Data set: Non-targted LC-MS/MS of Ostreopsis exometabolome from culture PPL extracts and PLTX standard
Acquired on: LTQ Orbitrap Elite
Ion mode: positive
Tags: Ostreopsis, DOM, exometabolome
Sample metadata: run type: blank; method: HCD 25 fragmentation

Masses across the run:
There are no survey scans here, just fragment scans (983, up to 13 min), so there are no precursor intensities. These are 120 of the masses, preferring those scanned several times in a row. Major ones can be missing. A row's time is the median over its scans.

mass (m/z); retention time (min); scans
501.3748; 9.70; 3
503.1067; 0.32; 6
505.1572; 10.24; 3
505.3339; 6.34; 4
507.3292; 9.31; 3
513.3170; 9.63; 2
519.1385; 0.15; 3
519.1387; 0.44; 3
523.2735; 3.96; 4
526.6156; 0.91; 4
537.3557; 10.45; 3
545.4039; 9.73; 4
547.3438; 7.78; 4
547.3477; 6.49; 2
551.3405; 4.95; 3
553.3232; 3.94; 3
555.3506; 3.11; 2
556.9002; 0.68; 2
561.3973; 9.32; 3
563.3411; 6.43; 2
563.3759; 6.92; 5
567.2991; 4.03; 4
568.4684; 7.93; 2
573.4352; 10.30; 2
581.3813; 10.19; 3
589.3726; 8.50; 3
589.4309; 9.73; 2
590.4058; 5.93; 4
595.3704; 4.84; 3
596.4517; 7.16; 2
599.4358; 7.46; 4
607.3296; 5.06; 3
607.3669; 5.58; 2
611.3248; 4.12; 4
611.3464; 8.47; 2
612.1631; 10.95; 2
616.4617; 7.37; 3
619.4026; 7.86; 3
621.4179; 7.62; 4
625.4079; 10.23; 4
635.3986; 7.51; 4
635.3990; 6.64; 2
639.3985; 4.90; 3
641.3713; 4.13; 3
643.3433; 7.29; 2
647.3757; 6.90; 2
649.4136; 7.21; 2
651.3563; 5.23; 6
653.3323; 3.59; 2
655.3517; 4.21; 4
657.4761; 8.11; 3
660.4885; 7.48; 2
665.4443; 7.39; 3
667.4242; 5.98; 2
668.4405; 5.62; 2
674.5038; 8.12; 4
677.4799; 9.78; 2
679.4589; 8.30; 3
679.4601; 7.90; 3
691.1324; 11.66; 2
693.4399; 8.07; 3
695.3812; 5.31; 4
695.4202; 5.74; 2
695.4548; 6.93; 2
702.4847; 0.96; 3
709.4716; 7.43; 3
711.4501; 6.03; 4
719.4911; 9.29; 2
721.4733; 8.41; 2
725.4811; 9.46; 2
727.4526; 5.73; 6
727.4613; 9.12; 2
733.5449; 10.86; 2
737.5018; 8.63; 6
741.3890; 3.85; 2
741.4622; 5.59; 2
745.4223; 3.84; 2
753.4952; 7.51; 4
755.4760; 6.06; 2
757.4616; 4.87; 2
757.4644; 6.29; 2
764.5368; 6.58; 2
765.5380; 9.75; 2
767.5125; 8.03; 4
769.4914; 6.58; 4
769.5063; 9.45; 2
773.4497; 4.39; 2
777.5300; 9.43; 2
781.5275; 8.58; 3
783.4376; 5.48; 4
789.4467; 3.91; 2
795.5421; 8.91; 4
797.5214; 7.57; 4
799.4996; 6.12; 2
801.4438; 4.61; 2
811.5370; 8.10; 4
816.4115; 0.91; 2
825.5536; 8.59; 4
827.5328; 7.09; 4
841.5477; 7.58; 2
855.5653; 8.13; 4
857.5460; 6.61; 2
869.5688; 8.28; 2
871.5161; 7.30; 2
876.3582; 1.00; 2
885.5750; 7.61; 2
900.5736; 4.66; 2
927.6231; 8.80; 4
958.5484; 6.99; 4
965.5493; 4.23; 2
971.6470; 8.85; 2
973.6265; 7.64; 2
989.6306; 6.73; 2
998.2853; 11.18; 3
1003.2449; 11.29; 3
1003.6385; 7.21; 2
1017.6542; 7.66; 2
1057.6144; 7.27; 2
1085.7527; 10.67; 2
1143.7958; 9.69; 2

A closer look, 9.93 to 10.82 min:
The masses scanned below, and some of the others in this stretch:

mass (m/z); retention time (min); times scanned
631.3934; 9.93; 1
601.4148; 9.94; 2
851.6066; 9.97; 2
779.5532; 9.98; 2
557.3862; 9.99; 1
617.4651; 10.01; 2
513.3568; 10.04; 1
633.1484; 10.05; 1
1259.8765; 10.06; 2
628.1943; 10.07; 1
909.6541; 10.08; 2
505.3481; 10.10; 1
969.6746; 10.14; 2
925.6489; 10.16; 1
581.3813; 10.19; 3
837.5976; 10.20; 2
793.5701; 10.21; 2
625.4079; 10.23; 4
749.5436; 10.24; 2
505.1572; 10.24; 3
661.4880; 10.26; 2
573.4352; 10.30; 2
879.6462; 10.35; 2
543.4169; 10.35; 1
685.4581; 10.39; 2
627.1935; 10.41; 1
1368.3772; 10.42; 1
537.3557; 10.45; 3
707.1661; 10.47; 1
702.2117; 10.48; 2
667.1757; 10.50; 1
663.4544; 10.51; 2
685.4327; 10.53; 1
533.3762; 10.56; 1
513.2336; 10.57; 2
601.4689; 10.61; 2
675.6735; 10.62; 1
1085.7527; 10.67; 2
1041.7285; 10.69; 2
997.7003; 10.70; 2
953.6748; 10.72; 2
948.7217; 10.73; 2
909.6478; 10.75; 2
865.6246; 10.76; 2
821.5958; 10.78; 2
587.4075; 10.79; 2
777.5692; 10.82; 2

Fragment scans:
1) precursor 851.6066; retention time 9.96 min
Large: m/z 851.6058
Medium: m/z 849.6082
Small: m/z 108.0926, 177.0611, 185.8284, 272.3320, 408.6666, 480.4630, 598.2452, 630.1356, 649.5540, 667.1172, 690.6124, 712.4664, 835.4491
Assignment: Ion formula probably C43H88NaO14+. Another ion of the same compound would help confirm this.

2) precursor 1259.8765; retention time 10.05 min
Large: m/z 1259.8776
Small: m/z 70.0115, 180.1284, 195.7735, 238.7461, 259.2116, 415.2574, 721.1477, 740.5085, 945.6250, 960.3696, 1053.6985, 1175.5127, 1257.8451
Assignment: Ion formula probably C63H128NaO22+. Another ion of the same compound would help confirm this.

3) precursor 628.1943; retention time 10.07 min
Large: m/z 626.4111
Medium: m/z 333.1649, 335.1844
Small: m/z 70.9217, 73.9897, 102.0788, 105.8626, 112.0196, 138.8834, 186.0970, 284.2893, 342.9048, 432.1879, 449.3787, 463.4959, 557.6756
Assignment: Likely siloxane background ion. This scan alone may not settle the call.

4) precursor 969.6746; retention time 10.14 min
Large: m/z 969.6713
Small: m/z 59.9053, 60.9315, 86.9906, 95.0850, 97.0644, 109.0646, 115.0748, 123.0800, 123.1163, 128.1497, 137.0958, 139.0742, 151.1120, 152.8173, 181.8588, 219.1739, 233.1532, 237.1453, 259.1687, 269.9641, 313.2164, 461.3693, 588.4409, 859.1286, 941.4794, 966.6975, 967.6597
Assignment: [M+Na]+ of C48H98O17; a weak lead is CCCCCCCCCCCCCCCCOCCOCCOCCOCCOCCOCCOCCOCCOCCOCCOCCOCCOCCOCCOCCOCCO or something close to it. Class: Organooxygen compounds. Another ion of the same compound would help confirm this.
Annotated peaks: 969.6713 precursor; 313.2164 C21H29O2+; 259.1687 C17H23O2+; 233.1532 C15H21O2+; 219.1739 C15H23O+; 151.1120 C10H15O+; 139.0742 C8H11O2+; 137.0958 C9H13O+; 123.1163 C9H15+; 123.0800 C8H11O+; 115.0748 C6H11O2+; 109.0646 C7H9O+; 97.0644 C6H9O+; 95.0850 C7H11+

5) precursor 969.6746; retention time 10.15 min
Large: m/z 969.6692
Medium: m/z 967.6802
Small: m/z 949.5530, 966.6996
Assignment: Ion formula probably C48H98NaO17+. Another ion of the same compound would help confirm this.

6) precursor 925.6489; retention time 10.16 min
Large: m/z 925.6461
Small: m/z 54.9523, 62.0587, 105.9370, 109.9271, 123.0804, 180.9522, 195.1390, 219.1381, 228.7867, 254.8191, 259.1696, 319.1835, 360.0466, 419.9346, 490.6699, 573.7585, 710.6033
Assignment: Ion formula probably C46H94NaO16+. Another ion of the same compound would help confirm this.

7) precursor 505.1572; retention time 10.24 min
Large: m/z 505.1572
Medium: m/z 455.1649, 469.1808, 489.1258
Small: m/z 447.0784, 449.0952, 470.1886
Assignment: Neutral losses: HCl to 469.1808, C4H8 to 449.0952. No formula scored well. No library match.

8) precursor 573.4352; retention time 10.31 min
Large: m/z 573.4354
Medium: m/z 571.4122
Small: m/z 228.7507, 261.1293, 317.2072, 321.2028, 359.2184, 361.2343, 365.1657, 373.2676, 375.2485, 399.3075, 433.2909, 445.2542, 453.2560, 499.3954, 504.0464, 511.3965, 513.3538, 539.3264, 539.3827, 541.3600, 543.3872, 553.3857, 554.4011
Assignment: Ion formula probably C30H62NaO8+. Another ion of the same compound would help confirm this.

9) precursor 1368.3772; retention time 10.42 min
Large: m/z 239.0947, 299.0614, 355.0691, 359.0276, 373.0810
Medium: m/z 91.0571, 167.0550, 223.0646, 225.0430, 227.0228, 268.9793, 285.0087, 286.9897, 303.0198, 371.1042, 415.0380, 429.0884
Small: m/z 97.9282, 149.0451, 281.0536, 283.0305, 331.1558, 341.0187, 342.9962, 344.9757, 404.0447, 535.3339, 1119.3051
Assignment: Likely siloxane background ion.

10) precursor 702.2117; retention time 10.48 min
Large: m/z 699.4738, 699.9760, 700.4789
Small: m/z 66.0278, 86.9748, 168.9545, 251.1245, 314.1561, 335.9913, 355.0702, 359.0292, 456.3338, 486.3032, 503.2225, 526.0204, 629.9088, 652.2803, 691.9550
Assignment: Likely siloxane background ion. This scan alone may not settle the call.

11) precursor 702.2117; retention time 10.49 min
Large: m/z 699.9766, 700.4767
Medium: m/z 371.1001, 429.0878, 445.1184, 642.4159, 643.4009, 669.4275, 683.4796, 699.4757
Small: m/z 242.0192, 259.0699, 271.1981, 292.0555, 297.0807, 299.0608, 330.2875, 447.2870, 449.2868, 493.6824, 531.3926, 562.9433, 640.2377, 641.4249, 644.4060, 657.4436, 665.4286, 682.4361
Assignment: Likely siloxane background ion. This scan alone may not settle the call.

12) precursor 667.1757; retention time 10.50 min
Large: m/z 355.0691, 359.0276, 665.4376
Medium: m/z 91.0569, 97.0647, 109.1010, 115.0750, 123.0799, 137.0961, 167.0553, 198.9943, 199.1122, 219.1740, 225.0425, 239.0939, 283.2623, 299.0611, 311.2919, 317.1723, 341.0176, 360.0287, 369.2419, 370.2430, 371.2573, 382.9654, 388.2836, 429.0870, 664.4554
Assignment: Likely siloxane background ion. This scan alone may not settle the call.

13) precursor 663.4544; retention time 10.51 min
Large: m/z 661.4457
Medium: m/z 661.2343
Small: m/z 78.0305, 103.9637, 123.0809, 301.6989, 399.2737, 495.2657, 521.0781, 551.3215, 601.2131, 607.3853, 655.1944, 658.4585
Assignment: Ion formula C42H64O4P+; adduct and structure open. This scan alone may not settle the call.

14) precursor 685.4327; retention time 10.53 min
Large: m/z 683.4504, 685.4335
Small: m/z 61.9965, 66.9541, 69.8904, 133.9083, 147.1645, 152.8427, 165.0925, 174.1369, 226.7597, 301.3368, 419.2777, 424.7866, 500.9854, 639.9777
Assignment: Ion formula probably C42H63NaO4P+. Another ion of the same compound would help confirm this.

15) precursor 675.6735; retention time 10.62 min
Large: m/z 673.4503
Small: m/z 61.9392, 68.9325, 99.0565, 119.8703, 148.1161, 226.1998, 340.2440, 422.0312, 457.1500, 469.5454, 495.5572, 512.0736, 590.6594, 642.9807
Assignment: Ion formula C44H87N2O2+; adduct and structure open. This scan alone may not settle the call.

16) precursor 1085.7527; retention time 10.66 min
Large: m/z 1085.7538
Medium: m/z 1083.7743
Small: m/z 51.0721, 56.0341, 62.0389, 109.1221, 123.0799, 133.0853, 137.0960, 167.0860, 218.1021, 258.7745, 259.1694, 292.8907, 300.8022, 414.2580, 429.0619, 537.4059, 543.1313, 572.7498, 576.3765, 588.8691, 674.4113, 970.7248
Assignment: Ion formula probably C54H110NaO19+. Another ion of the same compound would help confirm this.

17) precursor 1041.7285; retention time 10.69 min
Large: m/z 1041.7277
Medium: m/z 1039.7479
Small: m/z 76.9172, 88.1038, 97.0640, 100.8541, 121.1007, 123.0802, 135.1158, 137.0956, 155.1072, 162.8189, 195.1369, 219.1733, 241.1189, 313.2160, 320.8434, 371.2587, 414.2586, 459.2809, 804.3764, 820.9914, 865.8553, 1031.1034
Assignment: Ion formula probably C52H106NaO18+. Another ion of the same compound would help confirm this.

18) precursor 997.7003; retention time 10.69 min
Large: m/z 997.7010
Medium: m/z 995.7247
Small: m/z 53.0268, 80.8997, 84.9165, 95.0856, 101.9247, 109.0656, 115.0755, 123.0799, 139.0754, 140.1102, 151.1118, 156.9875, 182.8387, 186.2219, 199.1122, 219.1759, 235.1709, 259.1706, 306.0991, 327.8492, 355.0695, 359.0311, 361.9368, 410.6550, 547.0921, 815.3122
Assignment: Ion formula C50H102NaO17+; adduct and structure open. Another ion of the same compound would help confirm this.

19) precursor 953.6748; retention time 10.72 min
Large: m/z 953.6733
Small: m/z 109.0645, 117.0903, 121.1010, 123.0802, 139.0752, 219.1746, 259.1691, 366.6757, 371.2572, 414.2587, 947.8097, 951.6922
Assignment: C48H98NaO16+; most likely C48H98O16 as [M+Na]+. No structure assigned. Another ion of the same compound would help confirm this.
Annotated peaks: 953.6733 precursor; 371.2572 C24H35O3+; 259.1691 C17H23O2+; 219.1746 C15H23O+; 139.0752 C8H11O2+; 123.0802 C8H11O+; 121.1010 C9H13+; 117.0903 C6H13O2+; 109.0645 C7H9O+

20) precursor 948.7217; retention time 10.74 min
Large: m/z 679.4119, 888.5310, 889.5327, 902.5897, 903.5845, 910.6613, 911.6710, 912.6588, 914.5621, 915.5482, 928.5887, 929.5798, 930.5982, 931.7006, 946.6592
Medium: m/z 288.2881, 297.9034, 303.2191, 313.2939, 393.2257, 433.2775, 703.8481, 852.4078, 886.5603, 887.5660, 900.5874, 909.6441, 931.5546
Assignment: Appears at about the same time as scan 19, and together they fit one molecule, C48H98O16, as [M+Na]+ there and [M+NH4]+ here. That would make the ion C48H102NO16+.

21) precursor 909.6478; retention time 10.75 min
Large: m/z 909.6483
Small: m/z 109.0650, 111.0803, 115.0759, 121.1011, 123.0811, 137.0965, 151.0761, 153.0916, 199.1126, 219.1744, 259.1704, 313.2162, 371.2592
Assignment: C46H94NaO15+; most likely C46H94O15 as [M+Na]+. No structure assigned. Another ion of the same compound would help confirm this.
Annotated peaks: 909.6483 precursor; 371.2592 C24H35O3+; 313.2162 C21H29O2+; 219.1744 C15H23O+; 153.0916 C9H13O2+; 137.0965 C9H13O+; 123.0811 C8H11O+; 121.1011 C9H13+; 115.0759 C6H11O2+; 111.0803 C7H11O+; 109.0650 C7H9O+

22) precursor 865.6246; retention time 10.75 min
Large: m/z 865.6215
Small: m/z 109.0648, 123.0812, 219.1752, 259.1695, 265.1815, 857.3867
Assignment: [M+Na]+ of C44H90O14; a weak lead is CCCCCCCCCCCCCCCCCCOCCOCCOCCOCCOCCOCCOCCOCCOCCOCCOCCOCCOCCO or something close to it. Another ion of the same compound would help confirm this.
Annotated peaks: 865.6215 precursor; 259.1695 C17H23O2+; 123.0812 C8H11O+; 109.0648 C7H9O+

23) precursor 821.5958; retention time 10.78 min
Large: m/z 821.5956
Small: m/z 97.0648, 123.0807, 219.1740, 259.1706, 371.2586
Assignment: C42H86NaO13+; most likely C42H86O13 as [M+Na]+. No structure assigned. Class: Organooxygen compounds. Another ion of the same compound would help confirm this.
Annotated peaks: 821.5956 precursor; 371.2586 C24H35O3+; 219.1740 C15H23O+; 123.0807 C8H11O+; 97.0648 C6H9O+

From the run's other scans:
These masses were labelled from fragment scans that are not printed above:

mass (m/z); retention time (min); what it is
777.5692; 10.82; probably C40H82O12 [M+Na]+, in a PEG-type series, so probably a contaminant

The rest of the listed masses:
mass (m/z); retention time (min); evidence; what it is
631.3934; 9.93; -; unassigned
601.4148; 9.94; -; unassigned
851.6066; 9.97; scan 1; tentatively C43H88NaO14+
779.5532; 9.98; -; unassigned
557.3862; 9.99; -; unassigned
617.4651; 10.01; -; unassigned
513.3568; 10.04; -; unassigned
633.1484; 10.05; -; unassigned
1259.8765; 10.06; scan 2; tentatively C63H128NaO22+
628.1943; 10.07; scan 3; probably a siloxane background ion
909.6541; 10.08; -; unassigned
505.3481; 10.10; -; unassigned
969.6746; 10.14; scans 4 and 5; tentatively CCCCCCCCCCCCCCCCOCCOCCOCCOCCOCCOCCOCCOCCOCCOCCOCCOCCOCCOCCOCCOCCO or an isomer, C48H98O17 [M+Na]+, usually a lab contaminant
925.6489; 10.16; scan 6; tentatively C46H94NaO16+
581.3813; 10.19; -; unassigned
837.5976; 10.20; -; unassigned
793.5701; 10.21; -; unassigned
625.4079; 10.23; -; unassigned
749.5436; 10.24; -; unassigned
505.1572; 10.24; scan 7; unassigned
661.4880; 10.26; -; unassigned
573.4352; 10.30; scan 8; tentatively C30H62NaO8+
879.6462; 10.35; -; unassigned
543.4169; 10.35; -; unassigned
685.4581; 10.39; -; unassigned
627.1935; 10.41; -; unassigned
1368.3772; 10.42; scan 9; probably a siloxane background ion
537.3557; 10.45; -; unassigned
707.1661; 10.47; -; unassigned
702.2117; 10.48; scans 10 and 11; probably a siloxane background ion
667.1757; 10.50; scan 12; probably a siloxane background ion
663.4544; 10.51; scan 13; probably C42H64O4P+
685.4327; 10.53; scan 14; tentatively C42H63NaO4P+
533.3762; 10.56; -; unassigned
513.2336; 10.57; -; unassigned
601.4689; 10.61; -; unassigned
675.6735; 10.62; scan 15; probably C44H87N2O2+
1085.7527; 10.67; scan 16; tentatively C54H110NaO19+, in a PEG-type series, so probably a contaminant
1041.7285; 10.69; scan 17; tentatively C52H106NaO18+, in a PEG-type series, so probably a contaminant
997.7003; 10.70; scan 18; probably C50H102NaO17+, in a PEG-type series, so probably a contaminant
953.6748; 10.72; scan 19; probably C48H98O16 [M+Na]+, in a PEG-type series, so probably a contaminant
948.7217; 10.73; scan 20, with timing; probably [M+NH4]+ of the molecule that gives 953.6748 (C48H98O16), in a PEG-type series, so probably a contaminant
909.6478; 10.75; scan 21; probably C46H94O15 [M+Na]+, in a PEG-type series, so probably a contaminant
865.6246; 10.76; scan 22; tentatively CCCCCCCCCCCCCCCCCCOCCOCCOCCOCCOCCOCCOCCOCCOCCOCCOCCOCCOCCO or an isomer, C44H90O14 [M+Na]+, usually a lab contaminant
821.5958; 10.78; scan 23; probably C42H86O13 [M+Na]+, in a PEG-type series, so probably a contaminant
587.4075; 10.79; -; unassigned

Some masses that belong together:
- At 10.72 min, 2 masses probably come from one molecule, C48H98O16, in a PEG-type series, so probably a contaminant: 953.6748 [M+Na]+ and 948.7217 [M+NH4]+.